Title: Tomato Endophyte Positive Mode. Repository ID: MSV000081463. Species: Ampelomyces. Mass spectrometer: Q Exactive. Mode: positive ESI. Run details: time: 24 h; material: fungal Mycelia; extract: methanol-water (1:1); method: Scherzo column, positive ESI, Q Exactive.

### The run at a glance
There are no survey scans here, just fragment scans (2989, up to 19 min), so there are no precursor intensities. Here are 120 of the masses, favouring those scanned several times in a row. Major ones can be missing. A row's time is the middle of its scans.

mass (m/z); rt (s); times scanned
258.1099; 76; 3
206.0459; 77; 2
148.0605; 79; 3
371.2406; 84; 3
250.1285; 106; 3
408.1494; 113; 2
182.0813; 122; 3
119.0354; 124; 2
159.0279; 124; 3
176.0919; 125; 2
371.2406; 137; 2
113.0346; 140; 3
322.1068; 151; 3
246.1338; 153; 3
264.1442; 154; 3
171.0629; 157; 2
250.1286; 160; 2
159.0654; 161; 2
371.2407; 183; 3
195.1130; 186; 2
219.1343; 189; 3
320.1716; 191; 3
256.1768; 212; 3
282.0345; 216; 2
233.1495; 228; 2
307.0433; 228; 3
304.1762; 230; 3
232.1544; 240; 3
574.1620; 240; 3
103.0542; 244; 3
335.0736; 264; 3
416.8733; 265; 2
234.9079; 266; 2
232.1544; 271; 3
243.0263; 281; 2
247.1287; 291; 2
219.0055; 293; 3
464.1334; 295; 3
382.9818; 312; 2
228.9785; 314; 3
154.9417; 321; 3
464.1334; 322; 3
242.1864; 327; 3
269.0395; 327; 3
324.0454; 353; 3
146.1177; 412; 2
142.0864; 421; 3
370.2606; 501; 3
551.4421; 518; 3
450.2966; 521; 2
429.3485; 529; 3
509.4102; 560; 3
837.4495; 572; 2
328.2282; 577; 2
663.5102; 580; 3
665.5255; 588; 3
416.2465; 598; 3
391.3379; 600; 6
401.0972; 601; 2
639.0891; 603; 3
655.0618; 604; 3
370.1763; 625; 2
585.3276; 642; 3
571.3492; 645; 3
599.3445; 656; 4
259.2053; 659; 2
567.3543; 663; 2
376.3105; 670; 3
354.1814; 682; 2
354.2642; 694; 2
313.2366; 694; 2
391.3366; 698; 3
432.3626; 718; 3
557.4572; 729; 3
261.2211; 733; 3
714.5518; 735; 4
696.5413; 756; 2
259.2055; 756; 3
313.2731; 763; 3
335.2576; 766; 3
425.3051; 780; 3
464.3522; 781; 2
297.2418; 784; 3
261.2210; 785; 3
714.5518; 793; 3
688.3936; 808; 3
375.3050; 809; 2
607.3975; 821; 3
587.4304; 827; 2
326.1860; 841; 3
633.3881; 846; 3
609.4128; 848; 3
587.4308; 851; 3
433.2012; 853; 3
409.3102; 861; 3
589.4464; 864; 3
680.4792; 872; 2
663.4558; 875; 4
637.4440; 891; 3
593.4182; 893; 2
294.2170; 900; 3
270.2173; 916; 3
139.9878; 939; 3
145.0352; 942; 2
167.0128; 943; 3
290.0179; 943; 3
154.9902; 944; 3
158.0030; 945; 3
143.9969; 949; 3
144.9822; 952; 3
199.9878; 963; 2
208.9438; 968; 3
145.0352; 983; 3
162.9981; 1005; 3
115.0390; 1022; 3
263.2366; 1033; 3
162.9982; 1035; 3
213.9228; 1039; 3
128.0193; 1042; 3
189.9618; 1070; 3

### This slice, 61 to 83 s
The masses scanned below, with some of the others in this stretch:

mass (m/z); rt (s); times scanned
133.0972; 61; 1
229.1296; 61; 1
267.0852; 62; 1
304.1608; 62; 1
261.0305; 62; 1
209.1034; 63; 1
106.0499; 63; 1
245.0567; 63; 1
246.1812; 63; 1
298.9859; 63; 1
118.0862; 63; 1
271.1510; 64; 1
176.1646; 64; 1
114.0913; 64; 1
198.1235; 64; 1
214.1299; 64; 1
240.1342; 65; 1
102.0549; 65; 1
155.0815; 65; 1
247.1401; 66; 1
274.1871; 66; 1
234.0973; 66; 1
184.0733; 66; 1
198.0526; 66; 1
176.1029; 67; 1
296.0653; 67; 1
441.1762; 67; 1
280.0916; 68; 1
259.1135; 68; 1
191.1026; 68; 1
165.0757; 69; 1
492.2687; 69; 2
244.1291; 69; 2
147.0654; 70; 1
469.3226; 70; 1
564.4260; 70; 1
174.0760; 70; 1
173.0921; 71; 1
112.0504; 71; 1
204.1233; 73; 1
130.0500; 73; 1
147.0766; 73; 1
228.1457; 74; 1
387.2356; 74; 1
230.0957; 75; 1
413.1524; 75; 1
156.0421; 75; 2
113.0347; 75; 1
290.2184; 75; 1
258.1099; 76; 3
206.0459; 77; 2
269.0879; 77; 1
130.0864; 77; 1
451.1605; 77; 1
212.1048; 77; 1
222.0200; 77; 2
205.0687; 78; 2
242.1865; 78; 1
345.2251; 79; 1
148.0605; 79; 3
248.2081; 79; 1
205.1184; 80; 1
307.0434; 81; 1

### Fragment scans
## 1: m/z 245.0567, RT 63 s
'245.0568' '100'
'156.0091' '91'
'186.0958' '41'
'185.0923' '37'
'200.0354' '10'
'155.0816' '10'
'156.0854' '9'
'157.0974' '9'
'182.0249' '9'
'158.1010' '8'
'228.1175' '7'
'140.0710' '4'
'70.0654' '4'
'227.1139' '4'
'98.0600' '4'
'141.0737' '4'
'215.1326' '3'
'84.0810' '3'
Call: Tentatively Cystathionine, NC(CCSCC(N)C(=O)O)C(=O)O (C7H14N2O4S, [M+Na]+).
Ranked candidates for C7H14N2O4S [M+Na]+: Cystathionine, NC(CCSCC(N)C(=O)O)C(=O)O: 0.56; other: 0.44
Annotated peaks: 245.0568 = C7H14N2NaO4S+ precursor; 200.0354 = C6H11NNaO3S+ (CH3NO lost); 182.0249 = C6H9NNaO2S+ (CH5NO2 lost); 157.0974 = C7H13N2O2+ (HNaO2S lost); 156.0091 = C4H7NNaO2S+ (C3H7NO2 lost); 155.0816 = C7H11N2O2+; 140.0710 = C7H10NO2+; 98.0600 = C5H8NO+ (C2H6NNaO3S lost); 70.0654 = C4H8N+ (C3H6NNaO4S lost)

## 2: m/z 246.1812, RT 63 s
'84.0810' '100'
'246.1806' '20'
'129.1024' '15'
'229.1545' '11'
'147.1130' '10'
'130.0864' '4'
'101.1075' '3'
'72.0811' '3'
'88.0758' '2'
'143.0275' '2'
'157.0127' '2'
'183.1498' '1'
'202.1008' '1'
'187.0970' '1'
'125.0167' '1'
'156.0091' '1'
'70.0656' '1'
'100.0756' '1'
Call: C11H24N3O3+; most likely C11H23N3O3 as [M+H]+. No structure assigned. Likely class: Carboxylic acids and derivatives.
Annotated peaks: 246.1806 = C11H24N3O3+ precursor; 229.1545 = C11H21N2O3+ (NH3 lost); 147.1130 = C6H15N2O2+ (C5H9NO lost); 130.0864 = C6H12NO2+ (C5H12N2O lost); 129.1024 = C6H13N2O+ (C5H11NO2 lost); 84.0810 = C5H10N+ (C6H14N2O3 lost)

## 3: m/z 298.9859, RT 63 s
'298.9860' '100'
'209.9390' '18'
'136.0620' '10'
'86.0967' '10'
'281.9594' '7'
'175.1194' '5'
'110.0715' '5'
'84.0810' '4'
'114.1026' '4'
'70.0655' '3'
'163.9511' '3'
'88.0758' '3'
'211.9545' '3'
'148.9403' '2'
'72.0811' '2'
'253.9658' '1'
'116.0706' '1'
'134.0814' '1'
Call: Precursor loses NH3 to 281.9594. Small ions: 88.0758 C4H10NO+, 86.0967 C5H12N+, 84.0810 C5H10N+, 72.0811 C4H10N+, 70.0655 C4H8N+.

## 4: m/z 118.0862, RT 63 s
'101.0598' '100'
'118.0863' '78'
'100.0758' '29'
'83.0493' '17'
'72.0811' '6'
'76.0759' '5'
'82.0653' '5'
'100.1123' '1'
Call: Ion formula C5H12NO2+; adduct and structure open.
Annotated peaks: 118.0863 = C5H12NO2+ precursor; 101.0598 = C5H9O2+ (NH3 lost); 100.0758 = C5H10NO+ (H2O lost); 83.0493 = C5H7O+ (H2O + NH3 lost); 82.0653 = C5H8N+ (2 H2O lost); 76.0759 = C3H10NO+ (C2H2O lost); 72.0811 = C4H10N+ (CH2O2 lost)

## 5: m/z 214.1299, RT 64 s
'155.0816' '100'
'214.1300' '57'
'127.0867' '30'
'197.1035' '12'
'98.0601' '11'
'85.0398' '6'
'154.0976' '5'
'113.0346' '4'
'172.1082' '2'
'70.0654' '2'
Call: C8H16N5O2+; most likely C8H15N5O2 as [M+H]+. No structure assigned. Likely class: Carboxylic acids and derivatives.
Ranked candidates for C8H15N5O2 [M+H]+: 2-[3-[(2S)-3,6-dioxopiperazin-2-yl]propyl]guanidine, NC(N)=NCCCC1NC(=O)CNC1=O: 0.46; other: 0.54
Annotated peaks: 214.1300 = C8H16N5O2+ precursor; 197.1035 = C8H13N4O2+ (NH3 lost); 155.0816 = C7H11N2O2+ (CH5N3 lost); 154.0976 = C7H12N3O+ (CH4N2O lost); 127.0867 = C6H11N2O+ (C2H5N3O lost); 98.0601 = C5H8NO+ (C3H8N4O lost); 85.0398 = C3H5N2O+ (C5H11N3O lost)

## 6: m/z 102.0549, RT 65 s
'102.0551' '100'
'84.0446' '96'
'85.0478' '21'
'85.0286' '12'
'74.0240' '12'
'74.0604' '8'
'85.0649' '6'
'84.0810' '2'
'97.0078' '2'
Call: Ion formula C4H8NO2+; adduct and structure open.
Annotated peaks: 102.0551 = C4H8NO2+ precursor; 85.0286 = C4H5O2+ (NH3 lost); 84.0446 = C4H6NO+ (H2O lost); 74.0604 = C3H8NO+ (CO lost); 74.0240 = C2H4NO2+ (C2H4 lost)

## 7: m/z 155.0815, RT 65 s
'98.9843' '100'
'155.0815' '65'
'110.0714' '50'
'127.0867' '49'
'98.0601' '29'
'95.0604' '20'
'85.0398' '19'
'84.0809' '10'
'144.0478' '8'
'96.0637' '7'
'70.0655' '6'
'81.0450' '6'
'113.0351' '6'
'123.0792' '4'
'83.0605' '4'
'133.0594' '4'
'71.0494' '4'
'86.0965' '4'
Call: Ion formula C7H11N2O2+; adduct and structure open. May be an in-source fragment.

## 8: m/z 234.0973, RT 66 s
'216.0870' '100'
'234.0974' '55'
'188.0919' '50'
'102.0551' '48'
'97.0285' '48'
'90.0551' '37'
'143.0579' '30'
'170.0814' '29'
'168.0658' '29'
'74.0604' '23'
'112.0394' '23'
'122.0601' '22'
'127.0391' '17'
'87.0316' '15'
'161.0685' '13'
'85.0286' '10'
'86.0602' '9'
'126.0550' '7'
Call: Ion formula C9H16NO6+; adduct and structure open.
Annotated peaks: 234.0974 = C9H16NO6+ precursor; 216.0870 = C9H14NO5+ (H2O lost); 188.0919 = C8H14NO4+ (CH2O2 lost); 170.0814 = C8H12NO3+ (CH2O2 + H2O lost); 168.0658 = C8H10NO3+; 127.0391 = C6H7O3+ (C3H9NO3 lost); 126.0550 = C6H8NO2+ (C3H8O4 lost); 122.0601 = C7H8NO+; 112.0394 = C5H6NO2+ (C4H10O4 lost); 102.0551 = C4H8NO2+ (C5H8O4 lost); 97.0285 = C5H5O2+ (C4H11NO4 lost); 90.0551 = C3H8NO2+ (C6H8O4 lost); 86.0602 = C4H8NO+ (C5H8O5 lost); 85.0286 = C4H5O2+ (C5H11NO4 lost); 74.0604 = C3H8NO+ (C6H8O5 lost)

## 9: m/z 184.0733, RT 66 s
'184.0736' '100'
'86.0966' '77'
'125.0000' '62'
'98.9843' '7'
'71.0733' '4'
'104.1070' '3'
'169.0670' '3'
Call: Level 2: Phosphocholine | C5H15NO4P | [M]+ | C[N+](C)(C)CCOP(=O)(O)O.
Annotated peaks: 184.0736 = C5H15NO4P+ precursor; 125.0000 = C2H6O4P+ (C3H9N lost); 104.1070 = C5H14NO+ choline; 98.9843 = H4O4P+ (C5H11N lost); 86.0966 = C5H12N+ (H3PO4 lost)

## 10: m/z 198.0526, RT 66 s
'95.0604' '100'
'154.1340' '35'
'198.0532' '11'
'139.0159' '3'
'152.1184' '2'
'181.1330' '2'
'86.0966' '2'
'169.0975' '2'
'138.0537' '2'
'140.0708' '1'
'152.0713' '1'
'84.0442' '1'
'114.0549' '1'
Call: Ion formula C5H13NO5P+; adduct and structure open. Another ion of the same compound would help confirm this. Much of the strong signal is not assigned to this ion.

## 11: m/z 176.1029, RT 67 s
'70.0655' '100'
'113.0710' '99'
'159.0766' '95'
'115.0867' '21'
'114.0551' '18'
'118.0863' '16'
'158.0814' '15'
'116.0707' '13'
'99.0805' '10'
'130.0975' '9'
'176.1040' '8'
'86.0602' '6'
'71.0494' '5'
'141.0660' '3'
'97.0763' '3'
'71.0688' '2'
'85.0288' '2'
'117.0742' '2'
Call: Level 2: Citrulline | C6H13N3O3 | [M+H]+ | NC(=O)NCCCC(N)C(=O)O. Belongs to Organic acids and derivatives > Carboxylic acids and derivatives.
Annotated peaks: 176.1040 = C6H14N3O3+ precursor; 159.0766 = C6H11N2O3+ (NH3 lost); 141.0660 = C6H9N2O2+ (H2O + NH3 lost); 130.0975 = C5H12N3O+ (CH2O2 lost); 118.0863 = C5H12NO2+ from *CCCC(N)C(=O)O; 116.0707 = C5H10NO2+ from *CCCC(N)C(=O)O; 115.0867 = C5H11N2O+ (CH3NO2 lost); 114.0551 = C5H8NO2+ (CH6N2O lost); 113.0710 = C5H9N2O+ (CH5NO2 lost); 97.0763 = C5H9N2+ (CH5NO3 lost); 86.0602 = C4H8NO+ (C2H6N2O2 lost); 70.0655 = C4H8N+ (C2H6N2O3 lost)

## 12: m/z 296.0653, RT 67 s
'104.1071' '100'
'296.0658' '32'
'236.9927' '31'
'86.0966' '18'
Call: [M+K]+ of C8H20NO6P: Glycero-3-phosphocholine, C[N+](C)(C)CCOP(=O)([O-])OCC(O)CO.
Ranked candidates for C8H20NO6P [M+K]+: Glycero-3-phosphocholine, C[N+](C)(C)CCOP(=O)([O-])OCC(O)CO: 0.95; other: 0.05
Annotated peaks: 296.0658 = C8H20KNO6P+ precursor; 236.9927 = C5H11KO6P+ from *CCOP(=O)([O-])OCC(O)CO; 104.1071 = C5H14NO+ choline; 86.0966 = C5H12N+

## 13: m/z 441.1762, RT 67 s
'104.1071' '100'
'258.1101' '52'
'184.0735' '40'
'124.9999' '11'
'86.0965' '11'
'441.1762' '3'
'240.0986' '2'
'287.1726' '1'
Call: Small ions: 104.1071 C5H14NO+, 86.0965 C5H12N+.

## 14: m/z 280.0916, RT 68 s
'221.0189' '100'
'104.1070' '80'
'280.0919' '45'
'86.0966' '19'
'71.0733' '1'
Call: Appears at about the same time as scan 12, and together they fit one molecule, C8H20NO6P, as [M+K]+ there and [M+Na]+ here. [M+Na]+ of C8H20NO6P: Glycero-3-phosphocholine, C[N+](C)(C)CCOP(=O)([O-])OCC(O)CO. Likely class: Glycerophospholipids.
Ranked candidates for C8H20NO6P [M+Na]+: Glycero-3-phosphocholine, C[N+](C)(C)CCOP(=O)([O-])OCC(O)CO: 0.98; other: 0.02
Annotated peaks: 280.0919 = C8H20NNaO6P+ precursor; 221.0189 = C5H11NaO6P+ from *CCOP(=O)([O-])OCC(O)CO; 104.1070 = C5H14NO+ choline; 86.0966 = C5H12N+ (C3H8NaO6P lost)

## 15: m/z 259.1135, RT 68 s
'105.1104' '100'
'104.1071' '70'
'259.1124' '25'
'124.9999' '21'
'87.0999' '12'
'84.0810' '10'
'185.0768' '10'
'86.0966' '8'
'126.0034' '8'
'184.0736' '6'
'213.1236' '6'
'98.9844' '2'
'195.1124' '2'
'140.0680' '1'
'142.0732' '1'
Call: Ion formula C8H21NO6P+; adduct and structure open. The selected precursor is its M+1 isotope peak.

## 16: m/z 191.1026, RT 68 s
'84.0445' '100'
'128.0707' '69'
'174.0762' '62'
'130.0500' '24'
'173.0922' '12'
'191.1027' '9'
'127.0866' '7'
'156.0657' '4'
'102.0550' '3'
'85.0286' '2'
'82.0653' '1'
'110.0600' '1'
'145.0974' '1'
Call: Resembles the [M+H]+ spectrum of Glutamine, N-ethyl- (CCNC(CCC(N)=O)C(=O)O, m/z 175.1077); the precursor differs by +O. Formula C7H14N2O4, [M+H]+. The scaffold is a hypothesis.
Annotated peaks: 191.1027 = C7H15N2O4+ precursor; 174.0762 = C7H12NO4+ (NH3 lost); 145.0974 = C6H13N2O2+ (CH2O2 lost); 130.0500 = C5H8NO3+ (C2H7NO lost); 128.0707 = C6H10NO2+ (CH5NO2 lost); 102.0550 = C4H8NO2+ (C3H7NO2 lost); 85.0286 = C4H5O2+ (C3H10N2O2 lost); 84.0445 = C4H6NO+ (C3H9NO3 lost)

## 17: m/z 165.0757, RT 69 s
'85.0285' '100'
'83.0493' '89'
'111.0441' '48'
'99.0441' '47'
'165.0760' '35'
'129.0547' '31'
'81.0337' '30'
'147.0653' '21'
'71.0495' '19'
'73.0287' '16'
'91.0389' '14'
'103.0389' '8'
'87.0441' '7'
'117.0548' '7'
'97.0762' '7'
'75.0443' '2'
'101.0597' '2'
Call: Ion formula C6H13O5+; adduct and structure open.
Annotated peaks: 165.0760 = C6H13O5+ precursor; 147.0653 = C6H11O4+ (H2O lost); 129.0547 = C6H9O3+ (2 H2O lost); 117.0548 = C5H9O3+ (CH4O2 lost); 111.0441 = C6H7O2+ (3 H2O lost); 103.0389 = C4H7O3+ (C2H6O2 lost); 99.0441 = C5H7O2+; 91.0389 = C3H7O3+ (C3H6O2 lost); 87.0441 = C4H7O2+ (C2H6O3 lost); 85.0285 = C4H5O2+; 83.0493 = C5H7O+; 81.0337 = C5H5O+; 73.0287 = C3H5O2+ (C3H8O3 lost); 71.0495 = C4H7O+ (C2H6O4 lost)

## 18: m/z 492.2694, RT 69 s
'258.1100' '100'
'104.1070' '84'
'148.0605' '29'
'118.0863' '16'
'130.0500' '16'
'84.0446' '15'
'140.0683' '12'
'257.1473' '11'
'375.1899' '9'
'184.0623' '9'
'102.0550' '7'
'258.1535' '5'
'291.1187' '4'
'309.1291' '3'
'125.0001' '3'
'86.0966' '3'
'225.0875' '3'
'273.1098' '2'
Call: Small ions: 130.0500 C5H8NO3+, 118.0863 C5H12NO2+, 104.1070 C5H14NO+, 102.0550 C4H8NO2+, 84.0446 C4H6NO+.

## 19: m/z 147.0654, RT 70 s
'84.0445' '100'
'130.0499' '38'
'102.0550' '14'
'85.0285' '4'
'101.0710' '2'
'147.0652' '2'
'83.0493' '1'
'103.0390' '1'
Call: C6H11O4+; most likely C6H10O4 as [M+H]+. No structure assigned. Much of the strong signal is not assigned to this ion.

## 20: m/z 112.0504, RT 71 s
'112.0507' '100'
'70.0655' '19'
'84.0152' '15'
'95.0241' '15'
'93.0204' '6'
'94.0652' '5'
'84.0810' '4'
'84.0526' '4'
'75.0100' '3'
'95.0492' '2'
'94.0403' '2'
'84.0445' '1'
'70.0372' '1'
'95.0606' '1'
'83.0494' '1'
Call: Ion formula C4H6N3O+; adduct and structure open. This scan alone may not settle the call.

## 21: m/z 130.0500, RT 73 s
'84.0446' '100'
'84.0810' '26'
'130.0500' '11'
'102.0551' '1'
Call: C5H8NO3+; most likely C5H7NO3 as [M+H]+. No structure assigned.
Ranked candidates for C5H7NO3 [M+H]+: 4-Oxoproline, O=C1CNC(C(=O)O)C1: 0.07; Pyroglutamic acid, O=C1CCC(C(=O)O)N1: 0.04; other: 0.89
Annotated peaks: 130.0500 = C5H8NO3+ precursor; 84.0446 = C4H6NO+ (CH2O2 lost)

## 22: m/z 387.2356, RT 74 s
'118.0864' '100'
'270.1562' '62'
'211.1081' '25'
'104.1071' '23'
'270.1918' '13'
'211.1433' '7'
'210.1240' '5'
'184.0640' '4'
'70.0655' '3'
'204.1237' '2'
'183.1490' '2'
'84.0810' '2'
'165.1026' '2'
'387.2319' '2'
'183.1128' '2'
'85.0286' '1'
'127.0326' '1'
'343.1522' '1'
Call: Small ions: 118.0864 C5H12NO2+, 104.1071 C5H14NO+.

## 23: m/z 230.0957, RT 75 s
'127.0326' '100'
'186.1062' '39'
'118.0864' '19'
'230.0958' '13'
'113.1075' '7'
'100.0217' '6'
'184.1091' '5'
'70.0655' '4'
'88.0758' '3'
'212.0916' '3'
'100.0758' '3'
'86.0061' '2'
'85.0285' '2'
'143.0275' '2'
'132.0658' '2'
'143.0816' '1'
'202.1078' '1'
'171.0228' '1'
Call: Formula C9H15N3O2S, ion [M+H]+. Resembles Ergothioneine (C[N+](C)(C)C(Cc1c[nH]c(=S)[nH]1)C(=O)[O-]) but not peak for peak; possibly an isomer.
Annotated peaks: 230.0958 = C9H16N3O2S+ precursor; 186.1062 = C8H16N3S+ (CO2 lost); 171.0228 = C6H7N2O2S+ (C3H9N lost); 143.0275 = C5H7N2OS+ (C4H9NO lost); 127.0326 = C5H7N2S+ (C4H9NO2 lost); 100.0217 = C4H6NS+ (C5H10N2O2 lost); 86.0061 = C3H4NS+ (C6H12N2O2 lost)

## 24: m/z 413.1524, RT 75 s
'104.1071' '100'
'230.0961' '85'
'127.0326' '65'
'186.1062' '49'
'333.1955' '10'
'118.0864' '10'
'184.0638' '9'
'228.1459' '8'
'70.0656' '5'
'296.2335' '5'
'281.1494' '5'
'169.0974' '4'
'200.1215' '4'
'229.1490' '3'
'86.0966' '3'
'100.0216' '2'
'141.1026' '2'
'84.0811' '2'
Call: Precursor loses SO3 to 333.1955. Small ions: 118.0864 C5H12NO2+, 104.1071 C5H14NO+, 70.0656 C4H8N+.

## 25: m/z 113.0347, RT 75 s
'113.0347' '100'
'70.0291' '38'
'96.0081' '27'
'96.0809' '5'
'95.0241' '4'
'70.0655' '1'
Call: Tentatively Uracil, O=c1cc[nH]c(=O)[nH]1 (C4H4N2O2, [M+H]+). Likely class: Diazines.
Ranked candidates for C4H4N2O2 [M+H]+: Uracil, O=c1cc[nH]c(=O)[nH]1: 0.62; other: 0.38
Annotated peaks: 113.0347 = C4H5N2O2+ precursor; 96.0081 = C4H2NO2+ (NH3 lost); 95.0241 = C4H3N2O+ (H2O lost); 70.0291 = C3H4NO+ (HNCO lost)

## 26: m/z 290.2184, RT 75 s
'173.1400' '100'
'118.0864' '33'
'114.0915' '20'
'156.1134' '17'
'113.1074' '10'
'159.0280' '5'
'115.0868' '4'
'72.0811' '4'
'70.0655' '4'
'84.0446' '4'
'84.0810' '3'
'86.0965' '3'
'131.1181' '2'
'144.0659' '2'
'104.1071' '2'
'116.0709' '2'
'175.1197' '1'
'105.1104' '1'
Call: Small ions: 156.1134 C7H14N3O+, 113.1074 C6H13N2+.

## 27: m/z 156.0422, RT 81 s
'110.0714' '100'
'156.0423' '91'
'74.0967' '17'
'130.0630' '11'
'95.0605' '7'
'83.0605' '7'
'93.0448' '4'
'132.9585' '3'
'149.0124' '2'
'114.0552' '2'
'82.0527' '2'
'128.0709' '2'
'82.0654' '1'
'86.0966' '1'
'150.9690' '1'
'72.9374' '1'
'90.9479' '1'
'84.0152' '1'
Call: Unknown.

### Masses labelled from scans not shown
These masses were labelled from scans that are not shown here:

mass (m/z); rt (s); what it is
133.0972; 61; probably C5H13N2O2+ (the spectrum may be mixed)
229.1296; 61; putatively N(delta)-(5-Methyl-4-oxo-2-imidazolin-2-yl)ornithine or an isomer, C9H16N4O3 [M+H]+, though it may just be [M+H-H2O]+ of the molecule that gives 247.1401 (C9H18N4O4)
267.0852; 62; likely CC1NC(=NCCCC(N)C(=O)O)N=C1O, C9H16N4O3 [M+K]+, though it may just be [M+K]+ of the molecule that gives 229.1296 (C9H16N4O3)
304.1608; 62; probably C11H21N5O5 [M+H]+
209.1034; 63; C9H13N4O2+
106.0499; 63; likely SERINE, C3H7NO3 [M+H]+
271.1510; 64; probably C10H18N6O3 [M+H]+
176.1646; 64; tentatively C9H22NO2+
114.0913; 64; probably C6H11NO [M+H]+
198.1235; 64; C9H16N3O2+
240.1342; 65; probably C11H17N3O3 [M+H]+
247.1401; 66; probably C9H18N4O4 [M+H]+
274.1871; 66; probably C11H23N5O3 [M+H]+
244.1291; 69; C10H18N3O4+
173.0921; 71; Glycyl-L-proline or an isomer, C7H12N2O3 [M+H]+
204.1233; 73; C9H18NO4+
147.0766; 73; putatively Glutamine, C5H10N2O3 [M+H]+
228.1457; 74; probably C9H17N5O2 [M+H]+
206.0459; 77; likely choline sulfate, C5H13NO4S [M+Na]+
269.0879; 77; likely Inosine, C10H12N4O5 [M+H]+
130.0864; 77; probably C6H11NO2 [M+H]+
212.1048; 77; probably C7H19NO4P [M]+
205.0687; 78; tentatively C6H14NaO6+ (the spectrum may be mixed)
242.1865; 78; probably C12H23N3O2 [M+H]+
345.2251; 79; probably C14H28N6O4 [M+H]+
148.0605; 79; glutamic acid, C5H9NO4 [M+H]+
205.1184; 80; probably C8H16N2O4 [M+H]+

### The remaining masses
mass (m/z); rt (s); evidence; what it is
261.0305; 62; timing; probably [M+K]+ of the molecule that gives 245.0567 (tentatively Cystathionine)
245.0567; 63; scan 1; tentatively Cystathionine, C7H14N2O4S [M+Na]+
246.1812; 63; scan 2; probably C11H23N3O3 [M+H]+
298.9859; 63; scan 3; not assigned
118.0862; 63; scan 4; C5H12NO2+
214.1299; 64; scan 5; probably C8H15N5O2 [M+H]+
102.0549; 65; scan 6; C4H8NO2+
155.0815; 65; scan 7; probably C7H11N2O2+
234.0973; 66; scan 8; C9H16NO6+
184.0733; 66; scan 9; putatively Phosphocholine, C5H15NO4P [M]+
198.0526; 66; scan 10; probably C5H13NO5P+ (the spectrum may be mixed)
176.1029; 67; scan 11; putatively Citrulline, C6H13N3O3 [M+H]+
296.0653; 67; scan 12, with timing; probably [M+K]+ of the molecule that gives 280.0916 (Glycero-3-phosphocholine)
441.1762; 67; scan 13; not assigned
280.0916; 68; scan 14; Glycero-3-phosphocholine, C8H20NO6P [M+Na]+
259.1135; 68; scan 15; perhaps an isotope peak of C8H21NO6P+
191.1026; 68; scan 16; probably C7H14N2O4 [M+H]+
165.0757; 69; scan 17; C6H13O5+
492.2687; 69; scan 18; not assigned
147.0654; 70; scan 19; probably C6H10O4 [M+H]+ (the spectrum may be mixed)
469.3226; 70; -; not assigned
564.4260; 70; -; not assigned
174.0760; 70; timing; probably [M+H-NH3]+ of the molecule that gives 191.1026 (C7H14N2O4)
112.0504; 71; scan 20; probably C4H6N3O+
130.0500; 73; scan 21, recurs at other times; probably C5H7NO3 [M+H]+ (perhaps background, or a peak's tail)
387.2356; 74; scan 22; not assigned
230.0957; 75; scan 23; tentatively Ergothioneine or an isomer, C9H15N3O2S [M+H]+
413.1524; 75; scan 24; not assigned
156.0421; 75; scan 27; not assigned
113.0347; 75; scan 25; tentatively Uracil, C4H4N2O2 [M+H]+
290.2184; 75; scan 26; not assigned
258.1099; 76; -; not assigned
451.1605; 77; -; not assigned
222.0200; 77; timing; probably [M+K]+ of the molecule that gives 206.0459 (likely choline sulfate)
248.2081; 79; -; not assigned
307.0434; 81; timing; probably [M+K]+ of the molecule that gives 269.0879 (likely Inosine)

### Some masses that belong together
- At 63 s, 2 masses probably come from one molecule, tentatively Cystathionine (C7H14N2O4S): 245.0567 [M+Na]+ and 261.0305 [M+K]+.
- At 68 s, 2 masses probably come from one molecule, Glycero-3-phosphocholine (C8H20NO6P): 280.0916 [M+Na]+ and 296.0653 [M+K]+.
- At 68 s, 2 masses probably come from one molecule, C7H14N2O4: 191.1026 [M+H]+ and 174.0760 [M+H-NH3]+.
- At 77 s, 2 masses probably come from one molecule, likely choline sulfate (C5H13NO4S): 206.0459 [M+Na]+ and 222.0200 [M+K]+.
- At 77 s, 2 masses probably come from one molecule, likely Inosine (C10H12N4O5): 269.0879 [M+H]+ and 307.0434 [M+K]+.